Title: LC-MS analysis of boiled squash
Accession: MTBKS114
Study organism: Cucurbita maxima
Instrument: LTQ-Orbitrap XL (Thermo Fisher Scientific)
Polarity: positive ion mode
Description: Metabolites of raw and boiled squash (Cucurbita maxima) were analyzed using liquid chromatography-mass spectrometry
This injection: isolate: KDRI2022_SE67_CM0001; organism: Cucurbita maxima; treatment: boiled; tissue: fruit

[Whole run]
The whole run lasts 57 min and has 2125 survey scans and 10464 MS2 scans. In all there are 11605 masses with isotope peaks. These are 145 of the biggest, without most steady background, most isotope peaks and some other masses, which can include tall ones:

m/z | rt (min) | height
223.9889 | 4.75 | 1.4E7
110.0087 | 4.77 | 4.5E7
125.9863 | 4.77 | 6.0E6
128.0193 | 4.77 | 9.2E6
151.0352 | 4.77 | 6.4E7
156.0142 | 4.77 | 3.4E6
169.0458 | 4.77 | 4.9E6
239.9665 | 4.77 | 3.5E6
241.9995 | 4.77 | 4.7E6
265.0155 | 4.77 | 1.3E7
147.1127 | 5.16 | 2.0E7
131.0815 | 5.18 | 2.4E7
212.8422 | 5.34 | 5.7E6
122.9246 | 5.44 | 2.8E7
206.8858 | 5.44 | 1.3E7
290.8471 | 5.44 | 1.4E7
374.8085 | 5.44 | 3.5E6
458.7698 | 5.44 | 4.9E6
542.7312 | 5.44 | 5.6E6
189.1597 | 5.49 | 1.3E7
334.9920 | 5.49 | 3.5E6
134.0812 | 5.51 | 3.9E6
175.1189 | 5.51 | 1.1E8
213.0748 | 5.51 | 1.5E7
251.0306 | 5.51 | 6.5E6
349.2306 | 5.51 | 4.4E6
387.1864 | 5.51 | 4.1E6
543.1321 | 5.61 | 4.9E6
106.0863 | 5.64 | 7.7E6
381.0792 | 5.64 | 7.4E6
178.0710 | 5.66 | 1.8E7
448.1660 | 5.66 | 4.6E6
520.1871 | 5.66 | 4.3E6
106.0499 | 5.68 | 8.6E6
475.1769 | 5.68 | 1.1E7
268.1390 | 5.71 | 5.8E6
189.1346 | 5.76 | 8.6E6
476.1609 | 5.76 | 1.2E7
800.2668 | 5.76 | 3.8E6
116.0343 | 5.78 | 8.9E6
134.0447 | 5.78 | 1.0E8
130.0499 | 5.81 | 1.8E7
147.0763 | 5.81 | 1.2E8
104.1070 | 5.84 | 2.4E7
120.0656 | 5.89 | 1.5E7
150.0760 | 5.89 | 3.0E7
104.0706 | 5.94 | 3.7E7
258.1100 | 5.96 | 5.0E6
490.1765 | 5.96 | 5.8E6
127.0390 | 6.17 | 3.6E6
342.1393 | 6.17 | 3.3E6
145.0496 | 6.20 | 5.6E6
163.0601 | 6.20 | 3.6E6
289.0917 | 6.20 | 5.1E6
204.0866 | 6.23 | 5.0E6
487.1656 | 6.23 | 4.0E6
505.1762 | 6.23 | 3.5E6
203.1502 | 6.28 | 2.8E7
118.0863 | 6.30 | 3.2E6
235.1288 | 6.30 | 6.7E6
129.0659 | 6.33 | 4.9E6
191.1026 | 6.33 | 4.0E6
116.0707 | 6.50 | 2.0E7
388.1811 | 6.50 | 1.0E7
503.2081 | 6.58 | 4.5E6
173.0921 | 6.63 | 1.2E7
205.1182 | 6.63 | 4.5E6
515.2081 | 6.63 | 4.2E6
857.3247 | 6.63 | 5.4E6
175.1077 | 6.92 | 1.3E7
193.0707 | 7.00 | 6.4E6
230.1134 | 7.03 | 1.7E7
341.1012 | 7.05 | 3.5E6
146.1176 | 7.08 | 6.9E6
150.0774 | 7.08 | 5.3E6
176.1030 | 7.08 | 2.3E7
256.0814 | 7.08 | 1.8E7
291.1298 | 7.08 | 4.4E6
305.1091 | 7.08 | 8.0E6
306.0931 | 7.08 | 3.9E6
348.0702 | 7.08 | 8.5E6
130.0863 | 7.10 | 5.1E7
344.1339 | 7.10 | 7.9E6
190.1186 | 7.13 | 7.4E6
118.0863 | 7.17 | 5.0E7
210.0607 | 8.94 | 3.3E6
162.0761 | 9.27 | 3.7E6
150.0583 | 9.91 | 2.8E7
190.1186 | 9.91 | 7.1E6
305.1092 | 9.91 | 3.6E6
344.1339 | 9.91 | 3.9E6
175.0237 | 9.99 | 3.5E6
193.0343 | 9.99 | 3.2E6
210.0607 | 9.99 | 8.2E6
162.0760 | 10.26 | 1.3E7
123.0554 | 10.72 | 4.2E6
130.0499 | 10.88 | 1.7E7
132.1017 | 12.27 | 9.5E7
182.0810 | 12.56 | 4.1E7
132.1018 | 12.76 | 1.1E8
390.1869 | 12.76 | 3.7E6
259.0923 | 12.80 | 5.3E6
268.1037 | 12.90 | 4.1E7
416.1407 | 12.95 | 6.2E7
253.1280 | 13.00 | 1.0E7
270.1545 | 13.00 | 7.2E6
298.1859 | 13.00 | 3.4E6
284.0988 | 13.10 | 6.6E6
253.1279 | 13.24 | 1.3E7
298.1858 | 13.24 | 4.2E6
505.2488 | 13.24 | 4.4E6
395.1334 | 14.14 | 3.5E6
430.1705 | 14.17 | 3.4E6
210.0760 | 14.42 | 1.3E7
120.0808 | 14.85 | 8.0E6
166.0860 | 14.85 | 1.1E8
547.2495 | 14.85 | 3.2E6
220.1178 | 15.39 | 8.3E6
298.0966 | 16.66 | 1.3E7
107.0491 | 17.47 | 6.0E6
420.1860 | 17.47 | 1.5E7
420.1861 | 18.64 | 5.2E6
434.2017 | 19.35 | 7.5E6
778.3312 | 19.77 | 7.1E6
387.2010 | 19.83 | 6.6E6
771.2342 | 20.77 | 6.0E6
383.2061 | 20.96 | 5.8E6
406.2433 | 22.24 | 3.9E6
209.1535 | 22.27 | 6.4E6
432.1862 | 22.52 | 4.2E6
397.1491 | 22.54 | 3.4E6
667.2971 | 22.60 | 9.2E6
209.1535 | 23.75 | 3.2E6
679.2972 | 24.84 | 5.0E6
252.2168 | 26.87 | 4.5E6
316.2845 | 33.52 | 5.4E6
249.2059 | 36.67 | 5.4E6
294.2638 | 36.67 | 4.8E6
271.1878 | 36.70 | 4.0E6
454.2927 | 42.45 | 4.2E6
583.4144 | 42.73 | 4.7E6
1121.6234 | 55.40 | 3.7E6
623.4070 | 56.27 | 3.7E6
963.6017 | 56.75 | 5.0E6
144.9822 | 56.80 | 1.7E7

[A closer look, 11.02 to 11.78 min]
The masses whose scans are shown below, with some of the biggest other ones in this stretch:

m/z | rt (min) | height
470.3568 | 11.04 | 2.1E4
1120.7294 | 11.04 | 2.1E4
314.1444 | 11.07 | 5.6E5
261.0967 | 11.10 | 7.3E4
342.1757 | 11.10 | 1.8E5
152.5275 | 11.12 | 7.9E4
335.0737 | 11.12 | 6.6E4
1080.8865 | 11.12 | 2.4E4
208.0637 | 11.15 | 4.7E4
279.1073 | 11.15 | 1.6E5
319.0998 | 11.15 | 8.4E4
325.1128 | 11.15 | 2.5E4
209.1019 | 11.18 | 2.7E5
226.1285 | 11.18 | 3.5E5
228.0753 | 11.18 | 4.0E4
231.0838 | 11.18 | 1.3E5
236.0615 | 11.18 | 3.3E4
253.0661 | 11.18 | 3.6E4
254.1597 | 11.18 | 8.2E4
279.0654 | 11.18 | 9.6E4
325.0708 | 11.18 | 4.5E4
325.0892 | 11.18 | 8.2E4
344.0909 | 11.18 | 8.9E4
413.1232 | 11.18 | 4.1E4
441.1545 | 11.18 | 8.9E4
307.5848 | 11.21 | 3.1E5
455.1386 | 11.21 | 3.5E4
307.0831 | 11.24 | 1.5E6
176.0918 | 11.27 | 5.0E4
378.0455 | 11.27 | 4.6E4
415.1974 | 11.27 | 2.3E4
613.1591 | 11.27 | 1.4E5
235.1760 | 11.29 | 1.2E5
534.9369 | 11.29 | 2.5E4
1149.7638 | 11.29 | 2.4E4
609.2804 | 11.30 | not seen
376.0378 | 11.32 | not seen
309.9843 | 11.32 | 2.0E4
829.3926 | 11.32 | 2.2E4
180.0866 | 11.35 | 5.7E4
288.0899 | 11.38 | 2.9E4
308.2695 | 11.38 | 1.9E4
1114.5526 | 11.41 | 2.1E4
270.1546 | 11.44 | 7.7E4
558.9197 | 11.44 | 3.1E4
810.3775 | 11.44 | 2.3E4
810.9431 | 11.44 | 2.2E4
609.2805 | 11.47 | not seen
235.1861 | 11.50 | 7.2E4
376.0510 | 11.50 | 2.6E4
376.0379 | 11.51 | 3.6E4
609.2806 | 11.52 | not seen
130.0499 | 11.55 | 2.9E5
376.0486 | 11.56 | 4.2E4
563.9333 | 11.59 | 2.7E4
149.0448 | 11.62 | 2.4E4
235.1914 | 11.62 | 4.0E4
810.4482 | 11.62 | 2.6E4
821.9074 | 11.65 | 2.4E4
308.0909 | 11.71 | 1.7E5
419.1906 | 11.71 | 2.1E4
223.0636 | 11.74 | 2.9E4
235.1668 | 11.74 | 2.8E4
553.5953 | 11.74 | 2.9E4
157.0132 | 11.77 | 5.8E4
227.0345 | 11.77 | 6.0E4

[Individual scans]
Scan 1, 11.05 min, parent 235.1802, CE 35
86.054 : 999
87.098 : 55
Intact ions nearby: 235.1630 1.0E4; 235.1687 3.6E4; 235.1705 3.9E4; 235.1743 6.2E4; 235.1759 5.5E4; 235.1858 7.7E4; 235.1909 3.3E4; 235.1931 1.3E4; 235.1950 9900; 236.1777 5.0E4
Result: Best ion formula, uncertain: C14H23N2O+. Some main peaks are unassigned, so the spectrum may be mixed.

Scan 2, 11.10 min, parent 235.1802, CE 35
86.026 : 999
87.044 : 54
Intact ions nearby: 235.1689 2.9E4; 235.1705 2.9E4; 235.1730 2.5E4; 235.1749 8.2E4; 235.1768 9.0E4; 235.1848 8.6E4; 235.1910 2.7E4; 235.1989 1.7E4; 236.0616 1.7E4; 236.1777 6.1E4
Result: Best ion formula, uncertain: C14H23N2O+. Some main peaks are unassigned, so the spectrum may be mixed.

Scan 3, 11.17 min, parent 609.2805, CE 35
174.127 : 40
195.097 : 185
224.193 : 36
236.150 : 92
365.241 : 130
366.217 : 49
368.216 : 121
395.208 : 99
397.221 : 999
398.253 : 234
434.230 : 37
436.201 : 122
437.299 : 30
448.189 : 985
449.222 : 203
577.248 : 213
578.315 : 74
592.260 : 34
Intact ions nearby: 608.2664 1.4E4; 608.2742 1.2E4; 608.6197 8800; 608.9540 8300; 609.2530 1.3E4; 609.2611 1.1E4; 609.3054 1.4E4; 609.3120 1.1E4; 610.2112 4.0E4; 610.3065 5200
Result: Tentatively Reserpine, COC(=O)C1C2CC3c4[nH]c5cc(OC)ccc5c4CCN3CC2CC(OC(=O)c2cc(OC)c(OC)c(OC)c2)C1OC (C33H40N2O9, [M+H]+). Estimated probability 0.56.
Candidates for C33H40N2O9 [M+H]+, with the chance of each: Reserpine, COC(=O)C1C2CC3c4[nH]c5cc(OC)ccc5c4CCN3CC2CC(OC(=O)c2cc(OC)c(OC)c(OC)c2)C1OC (56%); none of these (44%)

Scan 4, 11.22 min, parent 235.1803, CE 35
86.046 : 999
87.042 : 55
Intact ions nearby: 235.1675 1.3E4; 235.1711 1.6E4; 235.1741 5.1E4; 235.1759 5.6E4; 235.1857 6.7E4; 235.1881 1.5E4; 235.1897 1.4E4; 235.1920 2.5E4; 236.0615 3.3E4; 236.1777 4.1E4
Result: Best ion formula, uncertain: C14H23N2O+. Some main peaks are unassigned, so the spectrum may be mixed.

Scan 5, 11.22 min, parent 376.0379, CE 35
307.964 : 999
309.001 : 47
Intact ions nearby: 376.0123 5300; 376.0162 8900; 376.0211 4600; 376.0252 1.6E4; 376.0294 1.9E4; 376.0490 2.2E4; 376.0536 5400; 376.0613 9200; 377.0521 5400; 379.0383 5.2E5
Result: Best ion formula, uncertain: C15H17Cl3N3O2+. A better scan would help confirm this. Some main peaks are unassigned, so the spectrum may be mixed.

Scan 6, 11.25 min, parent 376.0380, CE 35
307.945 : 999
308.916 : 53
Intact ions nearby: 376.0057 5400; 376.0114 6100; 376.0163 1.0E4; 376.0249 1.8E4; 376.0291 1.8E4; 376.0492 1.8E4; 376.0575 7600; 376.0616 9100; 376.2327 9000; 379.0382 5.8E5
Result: Best ion formula, uncertain: C15H17Cl3N3O2+. A better scan would help confirm this. Some main peaks are unassigned, so the spectrum may be mixed.

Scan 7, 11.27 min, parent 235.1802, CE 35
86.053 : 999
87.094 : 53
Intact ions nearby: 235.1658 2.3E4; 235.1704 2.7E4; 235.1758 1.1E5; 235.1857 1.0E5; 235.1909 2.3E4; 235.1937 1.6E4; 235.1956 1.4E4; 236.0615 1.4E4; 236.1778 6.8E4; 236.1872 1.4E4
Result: Best ion formula, uncertain: C14H23N2O+. Some main peaks are unassigned, so the spectrum may be mixed.

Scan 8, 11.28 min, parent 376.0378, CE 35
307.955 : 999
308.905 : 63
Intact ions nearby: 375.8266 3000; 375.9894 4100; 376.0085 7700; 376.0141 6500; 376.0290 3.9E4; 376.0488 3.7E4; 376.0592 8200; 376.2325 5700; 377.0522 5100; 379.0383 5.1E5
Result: Ion formula C15H17Cl3N3O2+; adduct and structure open. A better scan would help confirm this. Some main peaks are unassigned, so the spectrum may be mixed.

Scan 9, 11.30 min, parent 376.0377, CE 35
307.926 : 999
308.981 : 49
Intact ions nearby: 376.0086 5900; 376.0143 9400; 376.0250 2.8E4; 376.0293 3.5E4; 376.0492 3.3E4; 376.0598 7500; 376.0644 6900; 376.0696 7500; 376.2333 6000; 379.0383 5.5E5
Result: Ion formula C15H17Cl3N3O2+; adduct and structure open. A better scan would help confirm this. Some main peaks are unassigned, so the spectrum may be mixed.

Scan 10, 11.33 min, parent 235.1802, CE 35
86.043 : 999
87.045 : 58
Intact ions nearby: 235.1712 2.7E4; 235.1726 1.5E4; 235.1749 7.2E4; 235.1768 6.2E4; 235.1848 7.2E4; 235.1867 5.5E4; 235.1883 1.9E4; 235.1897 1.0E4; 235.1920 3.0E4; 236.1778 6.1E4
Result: Best ion formula, uncertain: C14H23N2O+. Some main peaks are unassigned, so the spectrum may be mixed.

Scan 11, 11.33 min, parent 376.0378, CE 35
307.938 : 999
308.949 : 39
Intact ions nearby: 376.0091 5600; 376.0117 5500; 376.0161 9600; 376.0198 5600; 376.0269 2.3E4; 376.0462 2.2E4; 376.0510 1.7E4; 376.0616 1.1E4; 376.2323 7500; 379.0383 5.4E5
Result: Ion formula C15H17Cl3N3O2+; adduct and structure open. A better scan would help confirm this. Some main peaks are unassigned, so the spectrum may be mixed.

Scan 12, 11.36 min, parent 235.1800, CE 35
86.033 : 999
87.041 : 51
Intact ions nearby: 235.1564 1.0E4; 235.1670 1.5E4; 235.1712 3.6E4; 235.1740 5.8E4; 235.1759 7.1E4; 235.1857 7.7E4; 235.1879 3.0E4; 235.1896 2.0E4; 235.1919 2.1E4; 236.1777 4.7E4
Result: Best ion formula, uncertain: C14H23N2O+. Some main peaks are unassigned, so the spectrum may be mixed.

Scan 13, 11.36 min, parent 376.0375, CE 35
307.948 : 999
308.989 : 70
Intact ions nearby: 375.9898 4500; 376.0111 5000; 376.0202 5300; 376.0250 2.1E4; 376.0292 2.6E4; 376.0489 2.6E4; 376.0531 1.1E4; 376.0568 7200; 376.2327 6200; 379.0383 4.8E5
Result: Ion formula C15H17Cl3N3O2+; adduct and structure open. A better scan would help confirm this. Some main peaks are unassigned, so the spectrum may be mixed.

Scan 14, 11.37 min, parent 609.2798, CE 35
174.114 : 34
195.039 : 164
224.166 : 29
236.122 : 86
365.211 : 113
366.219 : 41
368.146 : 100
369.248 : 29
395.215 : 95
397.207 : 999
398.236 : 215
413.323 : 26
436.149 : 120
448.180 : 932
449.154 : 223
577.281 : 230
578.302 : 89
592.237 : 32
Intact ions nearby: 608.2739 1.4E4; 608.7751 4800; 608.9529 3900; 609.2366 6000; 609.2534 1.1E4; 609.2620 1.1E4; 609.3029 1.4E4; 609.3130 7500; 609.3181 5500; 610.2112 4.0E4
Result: Tentatively Reserpine, COC(=O)C1C2CC3c4[nH]c5cc(OC)ccc5c4CCN3CC2CC(OC(=O)c2cc(OC)c(OC)c(OC)c2)C1OC (C33H40N2O9, [M+H]+). Estimated probability 0.61.
Candidates for C33H40N2O9 [M+H]+, with the chance of each: Reserpine, COC(=O)C1C2CC3c4[nH]c5cc(OC)ccc5c4CCN3CC2CC(OC(=O)c2cc(OC)c(OC)c(OC)c2)C1OC (61%); Methoserpidine, COC(=O)C1C2CC3c4[nH]c5ccc(OC)cc5c4CCN3CC2CC(OC(=O)c2cc(OC)c(OC)c(OC)c2)C1OC (9%); none of these (30%)

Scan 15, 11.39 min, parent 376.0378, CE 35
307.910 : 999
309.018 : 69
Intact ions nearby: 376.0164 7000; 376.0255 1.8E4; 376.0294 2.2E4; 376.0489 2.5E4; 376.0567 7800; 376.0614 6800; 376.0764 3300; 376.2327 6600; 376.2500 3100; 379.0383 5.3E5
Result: Ion formula C15H17Cl3N3O2+; adduct and structure open. A better scan would help confirm this. Some main peaks are unassigned, so the spectrum may be mixed.

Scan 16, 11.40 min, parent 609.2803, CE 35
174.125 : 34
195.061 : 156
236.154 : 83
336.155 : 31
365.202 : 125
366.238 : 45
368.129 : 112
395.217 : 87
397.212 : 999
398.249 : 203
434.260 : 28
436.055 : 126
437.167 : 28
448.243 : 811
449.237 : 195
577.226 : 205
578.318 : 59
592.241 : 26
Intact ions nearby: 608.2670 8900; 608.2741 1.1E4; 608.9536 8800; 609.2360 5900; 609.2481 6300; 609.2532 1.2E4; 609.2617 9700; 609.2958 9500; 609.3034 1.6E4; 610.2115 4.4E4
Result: Assigned product ions: 398.249 C28H32NO+, 395.217 C20H31N2O6+, 365.202 C26H25N2+, 195.061 C5H11N2O6+. Tentatively Reserpine, COC(=O)C1C2CC3c4[nH]c5cc(OC)ccc5c4CCN3CC2CC(OC(=O)c2cc(OC)c(OC)c(OC)c2)C1OC (C33H40N2O9, [M+H]+). Estimated probability 0.56.
Candidates for C33H40N2O9 [M+H]+, with the chance of each: Reserpine, COC(=O)C1C2CC3c4[nH]c5cc(OC)ccc5c4CCN3CC2CC(OC(=O)c2cc(OC)c(OC)c(OC)c2)C1OC (56%); Methoserpidine, COC(=O)C1C2CC3c4[nH]c5ccc(OC)cc5c4CCN3CC2CC(OC(=O)c2cc(OC)c(OC)c(OC)c2)C1OC (18%); COC(=O)C1=C(OC)C(OC(=O)c2cc(OC)c(OC)c(OC)c2)CC2CN3CCC4c5ccc(OC)cc5NC4C3CC12 (4%); none of these (22%)

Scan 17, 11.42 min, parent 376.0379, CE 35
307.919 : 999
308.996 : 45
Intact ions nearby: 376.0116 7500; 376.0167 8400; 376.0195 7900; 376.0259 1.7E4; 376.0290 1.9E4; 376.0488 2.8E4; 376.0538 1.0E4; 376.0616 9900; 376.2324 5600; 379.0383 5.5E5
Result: Ion formula C15H17Cl3N3O2+; adduct and structure open. A better scan would help confirm this. Some main peaks are unassigned, so the spectrum may be mixed.

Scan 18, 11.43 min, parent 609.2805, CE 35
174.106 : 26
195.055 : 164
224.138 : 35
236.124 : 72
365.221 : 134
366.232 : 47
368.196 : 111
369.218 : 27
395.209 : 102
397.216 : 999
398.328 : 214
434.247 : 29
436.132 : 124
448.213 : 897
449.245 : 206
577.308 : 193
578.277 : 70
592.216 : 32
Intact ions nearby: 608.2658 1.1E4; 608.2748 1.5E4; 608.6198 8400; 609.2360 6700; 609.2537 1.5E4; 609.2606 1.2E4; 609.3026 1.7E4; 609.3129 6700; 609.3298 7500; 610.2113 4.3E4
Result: Tentatively Reserpine, COC(=O)C1C2CC3c4[nH]c5cc(OC)ccc5c4CCN3CC2CC(OC(=O)c2cc(OC)c(OC)c(OC)c2)C1OC (C33H40N2O9, [M+H]+). Estimated probability 0.56.
Candidates for C33H40N2O9 [M+H]+, with the chance of each: Reserpine, COC(=O)C1C2CC3c4[nH]c5cc(OC)ccc5c4CCN3CC2CC(OC(=O)c2cc(OC)c(OC)c(OC)c2)C1OC (56%); Methoserpidine, COC(=O)C1C2CC3c4[nH]c5ccc(OC)cc5c4CCN3CC2CC(OC(=O)c2cc(OC)c(OC)c(OC)c2)C1OC (25%); none of these (19%)

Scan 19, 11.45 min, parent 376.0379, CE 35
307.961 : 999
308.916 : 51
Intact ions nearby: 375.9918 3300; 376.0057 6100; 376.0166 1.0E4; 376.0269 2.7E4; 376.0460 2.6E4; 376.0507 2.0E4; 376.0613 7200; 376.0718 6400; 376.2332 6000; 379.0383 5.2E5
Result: Best ion formula, uncertain: C15H17Cl3N3O2+. A better scan would help confirm this. Some main peaks are unassigned, so the spectrum may be mixed.

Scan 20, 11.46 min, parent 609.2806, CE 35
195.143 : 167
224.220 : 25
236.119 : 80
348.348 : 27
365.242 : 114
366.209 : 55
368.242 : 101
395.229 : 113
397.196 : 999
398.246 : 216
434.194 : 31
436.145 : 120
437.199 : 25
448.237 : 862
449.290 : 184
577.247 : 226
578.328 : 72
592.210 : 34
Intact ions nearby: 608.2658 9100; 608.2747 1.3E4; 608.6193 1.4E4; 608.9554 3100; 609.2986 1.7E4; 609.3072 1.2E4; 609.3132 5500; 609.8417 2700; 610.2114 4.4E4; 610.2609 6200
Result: Tentatively Reserpine, COC(=O)C1C2CC3c4[nH]c5cc(OC)ccc5c4CCN3CC2CC(OC(=O)c2cc(OC)c(OC)c(OC)c2)C1OC (C33H40N2O9, [M+H]+). A better scan would help confirm this. Estimated probability 0.52.
Candidates for C33H40N2O9 [M+H]+, with the chance of each: Reserpine, COC(=O)C1C2CC3c4[nH]c5cc(OC)ccc5c4CCN3CC2CC(OC(=O)c2cc(OC)c(OC)c(OC)c2)C1OC (52%); Methoserpidine, COC(=O)C1C2CC3c4[nH]c5ccc(OC)cc5c4CCN3CC2CC(OC(=O)c2cc(OC)c(OC)c(OC)c2)C1OC (21%); none of these (27%)

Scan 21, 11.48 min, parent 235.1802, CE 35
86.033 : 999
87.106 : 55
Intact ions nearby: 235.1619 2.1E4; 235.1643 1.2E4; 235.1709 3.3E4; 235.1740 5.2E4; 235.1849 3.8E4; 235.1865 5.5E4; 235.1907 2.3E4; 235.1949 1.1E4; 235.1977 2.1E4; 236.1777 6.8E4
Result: Best ion formula, uncertain: C14H23N2O+. Some main peaks are unassigned, so the spectrum may be mixed.

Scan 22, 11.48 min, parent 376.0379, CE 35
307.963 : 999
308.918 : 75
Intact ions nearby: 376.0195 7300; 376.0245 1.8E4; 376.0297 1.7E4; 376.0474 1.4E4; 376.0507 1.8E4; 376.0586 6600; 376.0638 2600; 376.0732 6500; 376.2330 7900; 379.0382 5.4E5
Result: Best ion formula, uncertain: C15H17Cl3N3O2+. A better scan would help confirm this. Some main peaks are unassigned, so the spectrum may be mixed.

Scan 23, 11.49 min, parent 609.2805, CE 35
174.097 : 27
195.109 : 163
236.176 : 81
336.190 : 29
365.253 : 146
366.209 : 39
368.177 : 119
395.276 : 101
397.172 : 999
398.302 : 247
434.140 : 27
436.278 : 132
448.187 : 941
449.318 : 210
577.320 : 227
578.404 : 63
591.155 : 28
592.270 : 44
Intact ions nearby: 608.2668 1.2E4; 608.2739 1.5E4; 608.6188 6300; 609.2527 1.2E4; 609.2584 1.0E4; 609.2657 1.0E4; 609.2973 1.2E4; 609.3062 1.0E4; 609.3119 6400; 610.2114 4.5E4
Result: Tentatively Reserpine, COC(=O)C1C2CC3c4[nH]c5cc(OC)ccc5c4CCN3CC2CC(OC(=O)c2cc(OC)c(OC)c(OC)c2)C1OC (C33H40N2O9, [M+H]+). A better scan would help confirm this. Estimated probability 0.52.
Candidates for C33H40N2O9 [M+H]+, with the chance of each: Reserpine, COC(=O)C1C2CC3c4[nH]c5cc(OC)ccc5c4CCN3CC2CC(OC(=O)c2cc(OC)c(OC)c(OC)c2)C1OC (52%); Methoserpidine, COC(=O)C1C2CC3c4[nH]c5ccc(OC)cc5c4CCN3CC2CC(OC(=O)c2cc(OC)c(OC)c(OC)c2)C1OC (15%); COC(=O)C1=C(OC)C(OC(=O)c2cc(OC)c(OC)c(OC)c2)CC2CN3CCC4c5ccc(OC)cc5NC4C3CC12 (3%); none of these (30%)

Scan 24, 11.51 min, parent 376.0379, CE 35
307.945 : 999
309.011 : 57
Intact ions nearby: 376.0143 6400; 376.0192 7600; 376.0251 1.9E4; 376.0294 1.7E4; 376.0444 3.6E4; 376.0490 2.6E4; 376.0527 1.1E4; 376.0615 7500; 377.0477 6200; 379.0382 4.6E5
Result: Best ion formula, uncertain: C15H17Cl3N3O2+. A better scan would help confirm this. Some main peaks are unassigned, so the spectrum may be mixed.

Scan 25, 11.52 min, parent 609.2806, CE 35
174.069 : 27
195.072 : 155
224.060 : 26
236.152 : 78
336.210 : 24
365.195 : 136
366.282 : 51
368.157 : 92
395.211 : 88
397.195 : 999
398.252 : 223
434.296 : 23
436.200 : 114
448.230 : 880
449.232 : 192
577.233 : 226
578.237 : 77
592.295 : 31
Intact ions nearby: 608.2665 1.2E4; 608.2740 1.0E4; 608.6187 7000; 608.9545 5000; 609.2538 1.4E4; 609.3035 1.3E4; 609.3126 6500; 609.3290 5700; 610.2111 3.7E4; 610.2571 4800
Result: Tentatively Reserpine, COC(=O)C1C2CC3c4[nH]c5cc(OC)ccc5c4CCN3CC2CC(OC(=O)c2cc(OC)c(OC)c(OC)c2)C1OC (C33H40N2O9, [M+H]+). A better scan would help confirm this. Estimated probability 0.52.
Candidates for C33H40N2O9 [M+H]+, with the chance of each: Reserpine, COC(=O)C1C2CC3c4[nH]c5cc(OC)ccc5c4CCN3CC2CC(OC(=O)c2cc(OC)c(OC)c(OC)c2)C1OC (52%); Methoserpidine, COC(=O)C1C2CC3c4[nH]c5ccc(OC)cc5c4CCN3CC2CC(OC(=O)c2cc(OC)c(OC)c(OC)c2)C1OC (21%); none of these (27%)

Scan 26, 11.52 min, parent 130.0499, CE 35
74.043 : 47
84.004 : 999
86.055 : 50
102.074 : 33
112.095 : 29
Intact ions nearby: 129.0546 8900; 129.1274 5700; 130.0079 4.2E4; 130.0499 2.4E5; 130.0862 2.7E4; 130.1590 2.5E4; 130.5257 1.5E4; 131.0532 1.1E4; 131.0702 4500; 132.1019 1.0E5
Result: Best ion formula, uncertain: C5H8NO3+. A better scan would help confirm this. Some main peaks are unassigned, so the spectrum may be mixed.

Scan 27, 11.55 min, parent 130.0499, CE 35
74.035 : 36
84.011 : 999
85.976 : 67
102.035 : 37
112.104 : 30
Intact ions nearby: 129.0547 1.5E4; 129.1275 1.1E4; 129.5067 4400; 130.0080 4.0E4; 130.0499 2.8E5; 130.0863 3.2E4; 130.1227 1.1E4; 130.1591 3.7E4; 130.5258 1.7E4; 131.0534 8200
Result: Best ion formula, uncertain: C5H8NO3+. Some main peaks are unassigned, so the spectrum may be mixed.

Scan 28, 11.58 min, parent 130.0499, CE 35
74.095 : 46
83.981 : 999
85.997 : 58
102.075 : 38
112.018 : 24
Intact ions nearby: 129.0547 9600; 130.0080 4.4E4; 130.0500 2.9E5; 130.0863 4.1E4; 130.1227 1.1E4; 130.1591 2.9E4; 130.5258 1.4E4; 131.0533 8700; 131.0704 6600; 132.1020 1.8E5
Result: Best ion formula, uncertain: C5H8NO3+. A better scan would help confirm this. Some main peaks are unassigned, so the spectrum may be mixed.

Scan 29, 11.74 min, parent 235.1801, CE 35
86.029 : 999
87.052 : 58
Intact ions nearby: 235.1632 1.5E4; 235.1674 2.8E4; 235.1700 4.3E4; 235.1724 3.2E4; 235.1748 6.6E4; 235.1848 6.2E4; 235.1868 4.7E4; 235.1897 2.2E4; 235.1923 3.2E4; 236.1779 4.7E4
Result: Best ion formula, uncertain: C14H23N2O+. Some main peaks are unassigned, so the spectrum may be mixed.

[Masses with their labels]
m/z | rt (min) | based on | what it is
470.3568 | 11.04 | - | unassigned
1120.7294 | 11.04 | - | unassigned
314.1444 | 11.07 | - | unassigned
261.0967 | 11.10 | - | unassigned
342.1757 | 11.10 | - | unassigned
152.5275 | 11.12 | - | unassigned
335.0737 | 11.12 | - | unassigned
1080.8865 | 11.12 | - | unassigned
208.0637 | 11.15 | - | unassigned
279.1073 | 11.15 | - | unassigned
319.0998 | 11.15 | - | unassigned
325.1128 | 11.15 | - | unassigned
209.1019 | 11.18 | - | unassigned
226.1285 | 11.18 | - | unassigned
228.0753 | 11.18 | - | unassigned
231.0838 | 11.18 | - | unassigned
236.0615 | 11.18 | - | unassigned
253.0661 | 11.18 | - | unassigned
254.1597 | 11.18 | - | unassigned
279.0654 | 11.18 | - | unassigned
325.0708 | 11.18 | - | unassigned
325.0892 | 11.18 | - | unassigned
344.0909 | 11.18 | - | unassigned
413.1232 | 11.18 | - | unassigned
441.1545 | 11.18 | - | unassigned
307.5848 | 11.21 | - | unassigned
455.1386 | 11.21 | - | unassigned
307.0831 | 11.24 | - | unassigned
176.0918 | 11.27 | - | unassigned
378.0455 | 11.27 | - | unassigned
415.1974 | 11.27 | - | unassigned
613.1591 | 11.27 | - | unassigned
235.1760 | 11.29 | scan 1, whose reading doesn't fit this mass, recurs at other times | unassigned (perhaps background, or a peak's tail)
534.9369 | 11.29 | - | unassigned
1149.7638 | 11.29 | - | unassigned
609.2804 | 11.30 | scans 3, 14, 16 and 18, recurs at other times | tentatively Reserpine, C33H40N2O9 [M+H]+, often an added standard (not in the survey scan, so doubtful) (perhaps background, or a peak's tail)
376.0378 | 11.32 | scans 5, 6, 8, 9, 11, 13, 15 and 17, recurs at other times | tentatively C15H17Cl3N3O2+ (the spectrum may be mixed) (not in the survey scan, so doubtful) (perhaps background, or a peak's tail)
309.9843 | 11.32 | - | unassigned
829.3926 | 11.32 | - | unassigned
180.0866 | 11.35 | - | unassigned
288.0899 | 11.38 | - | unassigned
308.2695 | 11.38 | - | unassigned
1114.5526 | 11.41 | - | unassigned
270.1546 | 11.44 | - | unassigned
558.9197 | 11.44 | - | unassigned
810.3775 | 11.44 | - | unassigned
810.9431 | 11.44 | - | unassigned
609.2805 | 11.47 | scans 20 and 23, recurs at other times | tentatively Reserpine, C33H40N2O9 [M+H]+, often an added standard (not in the survey scan, so doubtful) (perhaps background, or a peak's tail)
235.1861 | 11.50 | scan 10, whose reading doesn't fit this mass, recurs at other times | unassigned (perhaps background, or a peak's tail)
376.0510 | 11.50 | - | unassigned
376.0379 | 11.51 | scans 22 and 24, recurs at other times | tentatively C15H17Cl3N3O2+ (the spectrum may be mixed) (perhaps background, or a peak's tail)
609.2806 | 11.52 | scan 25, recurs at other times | tentatively Reserpine, C33H40N2O9 [M+H]+, often an added standard (not in the survey scan, so doubtful) (perhaps background, or a peak's tail)
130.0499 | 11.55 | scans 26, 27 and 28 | tentatively C5H8NO3+ (the spectrum may be mixed)
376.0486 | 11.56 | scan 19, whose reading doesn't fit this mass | unassigned
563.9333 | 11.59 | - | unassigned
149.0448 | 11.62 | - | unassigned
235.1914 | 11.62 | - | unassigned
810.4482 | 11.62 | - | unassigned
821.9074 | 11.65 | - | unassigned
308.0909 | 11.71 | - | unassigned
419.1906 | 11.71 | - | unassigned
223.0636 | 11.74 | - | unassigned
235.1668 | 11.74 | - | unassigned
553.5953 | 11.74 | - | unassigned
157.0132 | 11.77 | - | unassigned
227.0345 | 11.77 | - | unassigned